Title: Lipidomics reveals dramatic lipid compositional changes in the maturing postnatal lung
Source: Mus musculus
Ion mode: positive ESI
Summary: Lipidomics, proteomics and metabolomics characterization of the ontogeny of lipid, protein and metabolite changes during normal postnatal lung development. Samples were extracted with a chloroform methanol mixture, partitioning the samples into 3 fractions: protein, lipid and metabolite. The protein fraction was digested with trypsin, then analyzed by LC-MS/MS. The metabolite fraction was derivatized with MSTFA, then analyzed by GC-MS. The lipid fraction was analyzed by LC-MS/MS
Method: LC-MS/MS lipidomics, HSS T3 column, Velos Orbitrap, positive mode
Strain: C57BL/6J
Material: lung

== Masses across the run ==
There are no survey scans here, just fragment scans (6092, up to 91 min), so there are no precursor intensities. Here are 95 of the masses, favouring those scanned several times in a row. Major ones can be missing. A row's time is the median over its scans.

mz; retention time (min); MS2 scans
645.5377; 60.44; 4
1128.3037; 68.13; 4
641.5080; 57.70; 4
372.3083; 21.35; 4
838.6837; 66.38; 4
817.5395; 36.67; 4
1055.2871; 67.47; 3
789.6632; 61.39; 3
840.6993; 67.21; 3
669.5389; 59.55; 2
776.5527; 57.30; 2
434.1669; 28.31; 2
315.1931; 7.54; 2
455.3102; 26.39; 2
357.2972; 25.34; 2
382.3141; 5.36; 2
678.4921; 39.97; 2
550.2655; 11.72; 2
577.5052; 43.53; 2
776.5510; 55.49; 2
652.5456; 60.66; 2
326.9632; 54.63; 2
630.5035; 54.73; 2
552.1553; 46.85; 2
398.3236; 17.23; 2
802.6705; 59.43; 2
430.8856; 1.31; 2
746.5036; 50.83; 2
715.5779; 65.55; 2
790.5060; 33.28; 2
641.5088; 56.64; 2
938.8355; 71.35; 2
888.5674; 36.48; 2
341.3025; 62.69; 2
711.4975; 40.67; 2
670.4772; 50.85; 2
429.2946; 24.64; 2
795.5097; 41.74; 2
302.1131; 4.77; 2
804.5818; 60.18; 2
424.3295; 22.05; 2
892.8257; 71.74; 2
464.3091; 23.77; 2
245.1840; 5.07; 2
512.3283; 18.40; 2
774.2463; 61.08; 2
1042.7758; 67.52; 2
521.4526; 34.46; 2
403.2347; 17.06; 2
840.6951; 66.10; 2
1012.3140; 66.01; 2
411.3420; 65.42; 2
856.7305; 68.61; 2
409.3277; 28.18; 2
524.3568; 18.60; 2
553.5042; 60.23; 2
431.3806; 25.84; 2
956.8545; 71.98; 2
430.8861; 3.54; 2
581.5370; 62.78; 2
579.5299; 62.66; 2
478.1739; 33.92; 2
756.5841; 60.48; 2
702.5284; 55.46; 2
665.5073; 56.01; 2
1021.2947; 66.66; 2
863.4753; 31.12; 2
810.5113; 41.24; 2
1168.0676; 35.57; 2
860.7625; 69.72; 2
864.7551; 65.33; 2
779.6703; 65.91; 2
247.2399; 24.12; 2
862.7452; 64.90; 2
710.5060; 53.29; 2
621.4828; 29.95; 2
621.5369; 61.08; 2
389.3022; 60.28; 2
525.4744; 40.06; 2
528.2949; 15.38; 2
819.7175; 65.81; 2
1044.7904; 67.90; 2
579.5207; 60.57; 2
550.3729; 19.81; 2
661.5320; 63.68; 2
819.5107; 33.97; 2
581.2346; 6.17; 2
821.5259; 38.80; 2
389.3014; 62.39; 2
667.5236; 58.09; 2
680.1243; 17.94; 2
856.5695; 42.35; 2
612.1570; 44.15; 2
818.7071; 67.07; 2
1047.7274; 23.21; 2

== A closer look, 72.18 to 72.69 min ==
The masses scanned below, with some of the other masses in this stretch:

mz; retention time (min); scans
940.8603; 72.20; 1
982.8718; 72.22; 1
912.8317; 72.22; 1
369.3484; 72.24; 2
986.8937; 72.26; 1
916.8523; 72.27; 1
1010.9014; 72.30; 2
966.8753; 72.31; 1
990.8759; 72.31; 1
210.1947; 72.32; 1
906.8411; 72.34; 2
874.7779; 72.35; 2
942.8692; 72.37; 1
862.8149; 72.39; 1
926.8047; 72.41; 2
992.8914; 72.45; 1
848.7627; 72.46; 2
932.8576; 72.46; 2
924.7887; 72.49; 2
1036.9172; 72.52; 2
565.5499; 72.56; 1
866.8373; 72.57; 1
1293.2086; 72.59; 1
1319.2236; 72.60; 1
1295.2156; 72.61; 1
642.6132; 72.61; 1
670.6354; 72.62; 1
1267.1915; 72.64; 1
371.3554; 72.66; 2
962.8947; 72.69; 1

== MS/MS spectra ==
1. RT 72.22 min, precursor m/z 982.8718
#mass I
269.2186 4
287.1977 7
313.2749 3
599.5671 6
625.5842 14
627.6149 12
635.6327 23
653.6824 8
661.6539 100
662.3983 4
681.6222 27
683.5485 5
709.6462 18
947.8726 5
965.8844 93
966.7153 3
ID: Best ion formula, uncertain: C63H116NO6+.

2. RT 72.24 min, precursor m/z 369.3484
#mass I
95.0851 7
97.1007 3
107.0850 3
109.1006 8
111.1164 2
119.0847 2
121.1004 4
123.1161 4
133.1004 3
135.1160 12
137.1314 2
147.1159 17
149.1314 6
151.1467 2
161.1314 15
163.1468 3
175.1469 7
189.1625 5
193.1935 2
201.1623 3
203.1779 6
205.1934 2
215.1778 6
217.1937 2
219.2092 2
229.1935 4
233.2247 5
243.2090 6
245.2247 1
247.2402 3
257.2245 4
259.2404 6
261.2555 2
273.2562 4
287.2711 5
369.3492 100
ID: Composition C27H45+; not identified further. (p = 1.00). Class: Steroids and steroid derivatives.
Fragment ions: 95.0851 C7H11+; 97.1007 C7H13+; 107.0850 C8H11+; 109.1006 C8H13+; 111.1164 C8H15+; 119.0847 C9H11+; 121.1004 C9H13+; 123.1161 C9H15+; 133.1004 C10H13+; 135.1160 C10H15+; 137.1314 C10H17+; 147.1159 C11H15+; 149.1314 C11H17+; 151.1467 C11H19+; 161.1314 C12H17+; 163.1468 C12H19+; 175.1469 C13H19+; 189.1625 C14H21+; 193.1935 C14H25+; 201.1623 C15H21+; 203.1779 C15H23+; 205.1934 C15H25+; 215.1778 C16H23+; 217.1937 C16H25+; 219.2092 C16H27+; 229.1935 C17H25+; 233.2247 C17H29+; 243.2090 C18H27+; 245.2247 C18H29+; 247.2402 C18H31+; 257.2245 C19H29+; 259.2404 C19H31+; 261.2555 C19H33+; 273.2562 C20H33+ loss of C7H12; 287.2711 C21H35+ loss of C6H10; 369.3492 precursor

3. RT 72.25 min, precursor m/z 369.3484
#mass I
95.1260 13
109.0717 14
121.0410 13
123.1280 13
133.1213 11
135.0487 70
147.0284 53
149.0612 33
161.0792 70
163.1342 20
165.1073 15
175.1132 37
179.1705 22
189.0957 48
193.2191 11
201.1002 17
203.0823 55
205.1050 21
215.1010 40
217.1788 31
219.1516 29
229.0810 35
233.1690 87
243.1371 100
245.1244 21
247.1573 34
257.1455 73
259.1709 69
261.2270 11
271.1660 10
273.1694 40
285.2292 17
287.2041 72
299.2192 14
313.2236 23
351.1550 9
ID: Composition C27H45+; not identified further. This scan alone may not settle the call. Some main peaks are unassigned, so the spectrum may be mixed.

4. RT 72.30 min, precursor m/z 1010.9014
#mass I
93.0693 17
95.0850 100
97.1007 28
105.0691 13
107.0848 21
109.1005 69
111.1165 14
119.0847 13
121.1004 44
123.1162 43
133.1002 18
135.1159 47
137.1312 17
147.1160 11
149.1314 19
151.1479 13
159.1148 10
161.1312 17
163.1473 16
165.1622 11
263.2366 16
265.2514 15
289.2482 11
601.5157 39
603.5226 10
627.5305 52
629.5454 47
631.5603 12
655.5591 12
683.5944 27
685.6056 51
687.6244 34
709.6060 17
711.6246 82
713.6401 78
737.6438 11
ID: [M+NH4]+ of TG 62:5, C65H116O6 (rule-based lipid annotation).
Fragment ions: 93.0693 C7H9+; 95.0850 C7H11+; 97.1007 C7H13+; 105.0691 C8H9+; 107.0848 C8H11+; 109.1005 C8H13+; 111.1165 C8H15+; 119.0847 C9H11+; 121.1004 C9H13+; 123.1162 C9H15+; 133.1002 C10H13+; 135.1159 C10H15+; 137.1312 C10H17+; 147.1160 C11H15+; 149.1314 C11H17+; 151.1479 C11H19+; 161.1312 C12H17+; 163.1473 C12H19+; 165.1622 C12H21+; 263.2366 C18H31O+; 265.2514 C18H33O+; 601.5157 C39H69O4+; 627.5305 C41H71O4+; 629.5454 C41H73O4+; 631.5603 C41H75O4+; 683.5944 C45H79O4+; 687.6244 C45H83O4+; 709.6060 C47H81O4+; 711.6246 C47H83O4+; 713.6401 C47H85O4+

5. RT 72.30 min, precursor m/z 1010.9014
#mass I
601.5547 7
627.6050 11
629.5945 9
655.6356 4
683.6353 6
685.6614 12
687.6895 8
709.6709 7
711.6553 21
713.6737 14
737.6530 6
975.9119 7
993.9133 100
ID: Best ion formula, uncertain: C65H120NO6+.

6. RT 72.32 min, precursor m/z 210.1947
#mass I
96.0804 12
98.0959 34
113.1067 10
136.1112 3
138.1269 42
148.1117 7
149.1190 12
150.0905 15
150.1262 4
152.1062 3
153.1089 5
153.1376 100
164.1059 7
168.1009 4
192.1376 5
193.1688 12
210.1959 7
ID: C12H24N3+; most likely C12H23N3 as [M+H]+. No structure assigned. (p = 0.85).
Fragment ions: 96.0804 C6H10N+; 98.0959 C6H12N+; 113.1067 C6H13N2+ loss of C6H11N; 138.1269 C9H16N+ loss of C3H8N2; 149.1190 C10H15N+•; 150.1262 C10H16N+ loss of C2H8N2; 153.1376 C9H17N2+ loss of C3H7N; 193.1688 C12H21N2+ loss of NH3; 210.1959 precursor

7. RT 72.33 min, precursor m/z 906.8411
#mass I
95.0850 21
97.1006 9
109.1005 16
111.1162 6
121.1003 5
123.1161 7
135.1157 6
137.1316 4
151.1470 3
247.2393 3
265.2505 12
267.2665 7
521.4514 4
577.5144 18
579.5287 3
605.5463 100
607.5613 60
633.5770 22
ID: Level 3: TG 54:1 | C57H108O6 | [M+NH4]+.
Fragment ions: 95.0850 C7H11+; 97.1006 C7H13+; 109.1005 C8H13+; 111.1162 C8H15+; 121.1003 C9H13+; 123.1161 C9H15+; 135.1157 C10H15+; 265.2505 C18H33O+; 267.2665 C18H35O+; 521.4514 C33H61O4+; 577.5144 C37H69O4+; 605.5463 C39H73O4+; 607.5613 C39H75O4+; 633.5770 C41H77O4+

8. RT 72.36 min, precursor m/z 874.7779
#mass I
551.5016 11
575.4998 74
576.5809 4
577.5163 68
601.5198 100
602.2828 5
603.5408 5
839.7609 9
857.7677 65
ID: Lipid: TG 52:3 (C55H100O6, [M+NH4]+).
Fragment ions: 551.5016 C35H67O4+; 575.4998 C37H67O4+; 577.5163 C37H69O4+

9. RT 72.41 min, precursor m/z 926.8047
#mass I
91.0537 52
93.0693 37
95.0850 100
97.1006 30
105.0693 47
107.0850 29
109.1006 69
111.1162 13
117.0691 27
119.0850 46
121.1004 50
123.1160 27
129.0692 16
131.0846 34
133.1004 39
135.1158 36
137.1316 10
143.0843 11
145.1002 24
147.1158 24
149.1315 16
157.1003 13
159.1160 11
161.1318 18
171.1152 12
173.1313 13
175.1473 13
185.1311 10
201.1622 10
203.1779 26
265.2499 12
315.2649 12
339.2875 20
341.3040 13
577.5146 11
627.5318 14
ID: Formula only (level 4): C59H104O6, [M+NH4]+.
Fragment ions: 91.0537 C7H7+; 93.0693 C7H9+; 95.0850 C7H11+; 97.1006 C7H13+; 105.0693 C8H9+; 107.0850 C8H11+; 109.1006 C8H13+; 111.1162 C8H15+; 117.0691 C9H9+; 119.0850 C9H11+; 121.1004 C9H13+; 123.1160 C9H15+; 129.0692 C10H9+; 131.0846 C10H11+; 133.1004 C10H13+; 135.1158 C10H15+; 137.1316 C10H17+; 143.0843 C11H11+; 145.1002 C11H13+; 147.1158 C11H15+; 149.1315 C11H17+; 157.1003 C12H13+; 159.1160 C12H15+; 161.1318 C12H17+; 171.1152 C13H15+; 173.1313 C13H17+; 175.1473 C13H19+; 185.1311 C14H17+; 201.1622 C15H21+; 203.1779 C15H23+; 339.2875 C21H39O3+; 341.3040 C21H41O3+; 577.5146 C37H69O4+; 627.5318 C41H71O4+

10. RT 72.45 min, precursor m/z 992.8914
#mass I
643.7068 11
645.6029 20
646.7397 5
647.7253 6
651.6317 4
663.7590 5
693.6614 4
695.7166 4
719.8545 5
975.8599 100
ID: Best ion formula, uncertain: C65H118NO5+. This ion alone may not settle the call.

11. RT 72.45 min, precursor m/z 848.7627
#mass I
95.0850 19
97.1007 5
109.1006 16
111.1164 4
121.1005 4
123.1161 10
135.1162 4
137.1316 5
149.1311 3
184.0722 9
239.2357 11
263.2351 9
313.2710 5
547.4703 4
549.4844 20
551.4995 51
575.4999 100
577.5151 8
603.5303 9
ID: triacylglycerol; TG 50:2; C53H98O6; [M+NH4]+.
Fragment ions: 95.0850 C7H11+; 97.1007 C7H13+; 109.1006 C8H13+; 123.1161 C9H15+; 135.1162 C10H15+; 137.1316 C10H17+; 239.2357 C16H31O+; 263.2351 C18H31O+; 313.2710 C19H37O3+; 547.4703 C35H63O4+; 549.4844 C35H65O4+; 551.4995 C35H67O4+; 575.4999 C37H67O4+; 577.5151 C37H69O4+; 603.5303 C39H71O4+

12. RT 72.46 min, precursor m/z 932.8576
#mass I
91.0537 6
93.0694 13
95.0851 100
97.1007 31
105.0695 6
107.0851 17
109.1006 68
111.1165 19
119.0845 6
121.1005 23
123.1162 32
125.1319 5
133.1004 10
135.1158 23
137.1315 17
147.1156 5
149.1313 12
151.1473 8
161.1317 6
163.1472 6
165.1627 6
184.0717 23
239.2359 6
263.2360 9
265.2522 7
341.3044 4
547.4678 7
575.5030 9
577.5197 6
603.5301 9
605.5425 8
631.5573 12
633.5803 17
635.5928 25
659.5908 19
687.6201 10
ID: Lipid: TG 56:2 (C59H110O6, [M+NH4]+).
Fragment ions: 91.0537 C7H7+; 93.0694 C7H9+; 95.0851 C7H11+; 97.1007 C7H13+; 105.0695 C8H9+; 107.0851 C8H11+; 109.1006 C8H13+; 111.1165 C8H15+; 119.0845 C9H11+; 121.1005 C9H13+; 123.1162 C9H15+; 125.1319 C9H17+; 133.1004 C10H13+; 135.1158 C10H15+; 137.1315 C10H17+; 147.1156 C11H15+; 149.1313 C11H17+; 151.1473 C11H19+; 161.1317 C12H17+; 163.1472 C12H19+; 165.1627 C12H21+; 239.2359 C16H31O+; 263.2360 C18H31O+; 265.2522 C18H33O+; 341.3044 C21H41O3+; 547.4678 C35H63O4+; 603.5301 C39H71O4+; 633.5803 C41H77O4+; 635.5928 C41H79O4+; 659.5908 C43H79O4+

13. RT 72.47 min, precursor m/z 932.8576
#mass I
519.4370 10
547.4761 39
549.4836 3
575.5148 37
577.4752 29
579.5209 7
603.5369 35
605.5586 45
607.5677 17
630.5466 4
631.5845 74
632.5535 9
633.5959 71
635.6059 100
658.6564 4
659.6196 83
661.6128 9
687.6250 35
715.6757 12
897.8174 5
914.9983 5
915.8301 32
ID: Composition C59H114NO6+; not identified further.

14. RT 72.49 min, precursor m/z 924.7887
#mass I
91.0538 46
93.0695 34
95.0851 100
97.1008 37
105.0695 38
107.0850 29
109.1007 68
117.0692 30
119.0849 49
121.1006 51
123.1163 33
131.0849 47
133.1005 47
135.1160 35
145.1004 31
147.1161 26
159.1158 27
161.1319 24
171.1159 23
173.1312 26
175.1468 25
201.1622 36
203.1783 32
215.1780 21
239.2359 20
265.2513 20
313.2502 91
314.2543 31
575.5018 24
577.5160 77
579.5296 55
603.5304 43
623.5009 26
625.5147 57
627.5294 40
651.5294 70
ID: triacylglycerol; TG 56:6; C59H102O6; [M+NH4]+.
Fragment ions: 91.0538 C7H7+; 93.0695 C7H9+; 95.0851 C7H11+; 97.1008 C7H13+; 105.0695 C8H9+; 107.0850 C8H11+; 109.1007 C8H13+; 117.0692 C9H9+; 119.0849 C9H11+; 121.1006 C9H13+; 123.1163 C9H15+; 131.0849 C10H11+; 133.1005 C10H13+; 135.1160 C10H15+; 145.1004 C11H13+; 147.1161 C11H15+; 159.1158 C12H15+; 161.1319 C12H17+; 171.1159 C13H15+; 173.1312 C13H17+; 175.1468 C13H19+; 201.1622 C15H21+; 203.1783 C15H23+; 215.1780 C16H23+; 239.2359 C16H31O+; 265.2513 C18H33O+; 313.2502 C22H33O+; 575.5018 C37H67O4+; 577.5160 C37H69O4+; 579.5296 C37H71O4+; 603.5304 C39H71O4+; 623.5009 C41H67O4+; 625.5147 C41H69O4+; 627.5294 C41H71O4+; 651.5294 C43H71O4+

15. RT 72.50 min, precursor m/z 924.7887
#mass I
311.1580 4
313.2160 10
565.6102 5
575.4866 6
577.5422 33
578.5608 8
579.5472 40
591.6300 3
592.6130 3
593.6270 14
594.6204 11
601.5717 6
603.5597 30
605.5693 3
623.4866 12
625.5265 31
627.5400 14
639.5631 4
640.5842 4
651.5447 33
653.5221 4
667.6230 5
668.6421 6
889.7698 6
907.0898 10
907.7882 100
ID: Best ion formula, uncertain: C59H106NO6+. This scan alone may not settle the call.

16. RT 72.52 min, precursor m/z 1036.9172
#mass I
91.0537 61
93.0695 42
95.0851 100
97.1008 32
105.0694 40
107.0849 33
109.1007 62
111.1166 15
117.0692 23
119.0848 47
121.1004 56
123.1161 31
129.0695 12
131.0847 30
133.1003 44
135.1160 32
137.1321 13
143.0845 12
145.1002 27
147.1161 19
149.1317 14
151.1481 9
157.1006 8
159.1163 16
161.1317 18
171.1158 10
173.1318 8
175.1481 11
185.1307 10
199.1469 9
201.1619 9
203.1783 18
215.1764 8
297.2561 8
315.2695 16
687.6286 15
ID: Best ion formula, uncertain: C67H122NO6+.
Fragment ions: 91.0537 C7H7+; 93.0695 C7H9+; 95.0851 C7H11+; 97.1008 C7H13+; 105.0694 C8H9+; 107.0849 C8H11+; 109.1007 C8H13+; 111.1166 C8H15+; 117.0692 C9H9+; 119.0848 C9H11+; 121.1004 C9H13+; 123.1161 C9H15+; 129.0695 C10H9+; 131.0847 C10H11+; 133.1003 C10H13+; 135.1160 C10H15+; 137.1321 C10H17+; 143.0845 C11H11+; 145.1002 C11H13+; 147.1161 C11H15+; 149.1317 C11H17+; 151.1481 C11H19+; 157.1006 C12H13+; 159.1163 C12H15+; 161.1317 C12H17+; 171.1158 C13H15+; 173.1318 C13H17+; 175.1481 C13H19+; 185.1307 C14H17+; 199.1469 C15H19+; 201.1619 C15H21+; 203.1783 C15H23+; 297.2561 C22H33+; 687.6286 C48H81NO+•

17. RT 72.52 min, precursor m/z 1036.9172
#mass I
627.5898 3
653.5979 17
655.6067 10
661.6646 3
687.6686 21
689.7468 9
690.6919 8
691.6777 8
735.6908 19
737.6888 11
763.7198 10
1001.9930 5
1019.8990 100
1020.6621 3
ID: Best ion formula, uncertain: C67H122NO6+.
Fragment ions: 689.7468 C48H97O+; 1019.8990 C67H119O6+ loss of NH3

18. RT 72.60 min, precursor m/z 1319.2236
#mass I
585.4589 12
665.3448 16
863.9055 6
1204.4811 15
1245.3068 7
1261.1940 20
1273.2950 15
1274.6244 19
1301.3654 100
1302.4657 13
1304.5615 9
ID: Best ion formula, uncertain: C90H160NO4+. This ion alone may not settle the call. Some main peaks are unassigned, so the spectrum may be mixed.

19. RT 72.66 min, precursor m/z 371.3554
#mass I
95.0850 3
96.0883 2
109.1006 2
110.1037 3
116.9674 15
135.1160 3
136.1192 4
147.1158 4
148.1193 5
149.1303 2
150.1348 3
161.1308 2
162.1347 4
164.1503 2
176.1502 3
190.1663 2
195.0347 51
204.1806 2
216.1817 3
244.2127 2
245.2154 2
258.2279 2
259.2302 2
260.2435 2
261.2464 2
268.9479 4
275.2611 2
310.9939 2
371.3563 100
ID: By mass alone: 147.1158 C11H15+, 135.1160 C10H15+, 95.0850 C7H11+.

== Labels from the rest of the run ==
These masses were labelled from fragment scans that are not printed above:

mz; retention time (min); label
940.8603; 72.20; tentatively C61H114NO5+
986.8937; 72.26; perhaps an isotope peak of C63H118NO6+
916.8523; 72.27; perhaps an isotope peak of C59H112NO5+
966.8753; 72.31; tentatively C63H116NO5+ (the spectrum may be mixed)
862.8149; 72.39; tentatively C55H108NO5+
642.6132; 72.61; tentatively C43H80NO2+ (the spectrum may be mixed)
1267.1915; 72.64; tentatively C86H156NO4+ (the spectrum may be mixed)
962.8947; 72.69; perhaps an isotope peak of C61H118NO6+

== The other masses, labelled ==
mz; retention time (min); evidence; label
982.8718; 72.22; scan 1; tentatively C63H116NO6+
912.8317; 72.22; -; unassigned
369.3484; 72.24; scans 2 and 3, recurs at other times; C27H45+ (perhaps background, or a peak's tail)
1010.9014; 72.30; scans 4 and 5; TG 62:5, C65H116O6 [M+NH4]+
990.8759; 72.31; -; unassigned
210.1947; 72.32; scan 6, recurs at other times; probably C12H23N3 [M+H]+ (perhaps background, or a peak's tail)
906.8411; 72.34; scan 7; TG 54:1, C57H108O6 [M+NH4]+
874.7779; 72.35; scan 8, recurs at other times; TG 52:3, C55H100O6 [M+NH4]+ (perhaps background, or a peak's tail)
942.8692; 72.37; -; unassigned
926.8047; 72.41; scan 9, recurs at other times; probably C59H104O6 [M+NH4]+ (perhaps background, or a peak's tail)
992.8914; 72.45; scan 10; tentatively C65H118NO5+
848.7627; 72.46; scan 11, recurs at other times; TG 50:2, C53H98O6 [M+NH4]+ (perhaps background, or a peak's tail)
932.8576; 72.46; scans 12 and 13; TG 56:2, C59H110O6 [M+NH4]+
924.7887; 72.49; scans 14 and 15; TG 56:6, C59H102O6 [M+NH4]+
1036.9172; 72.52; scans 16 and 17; tentatively C67H122NO6+
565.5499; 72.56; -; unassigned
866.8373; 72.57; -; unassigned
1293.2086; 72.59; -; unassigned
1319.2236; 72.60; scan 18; tentatively C90H160NO4+ (the spectrum may be mixed)
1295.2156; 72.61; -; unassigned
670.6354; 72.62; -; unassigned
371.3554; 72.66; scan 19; unassigned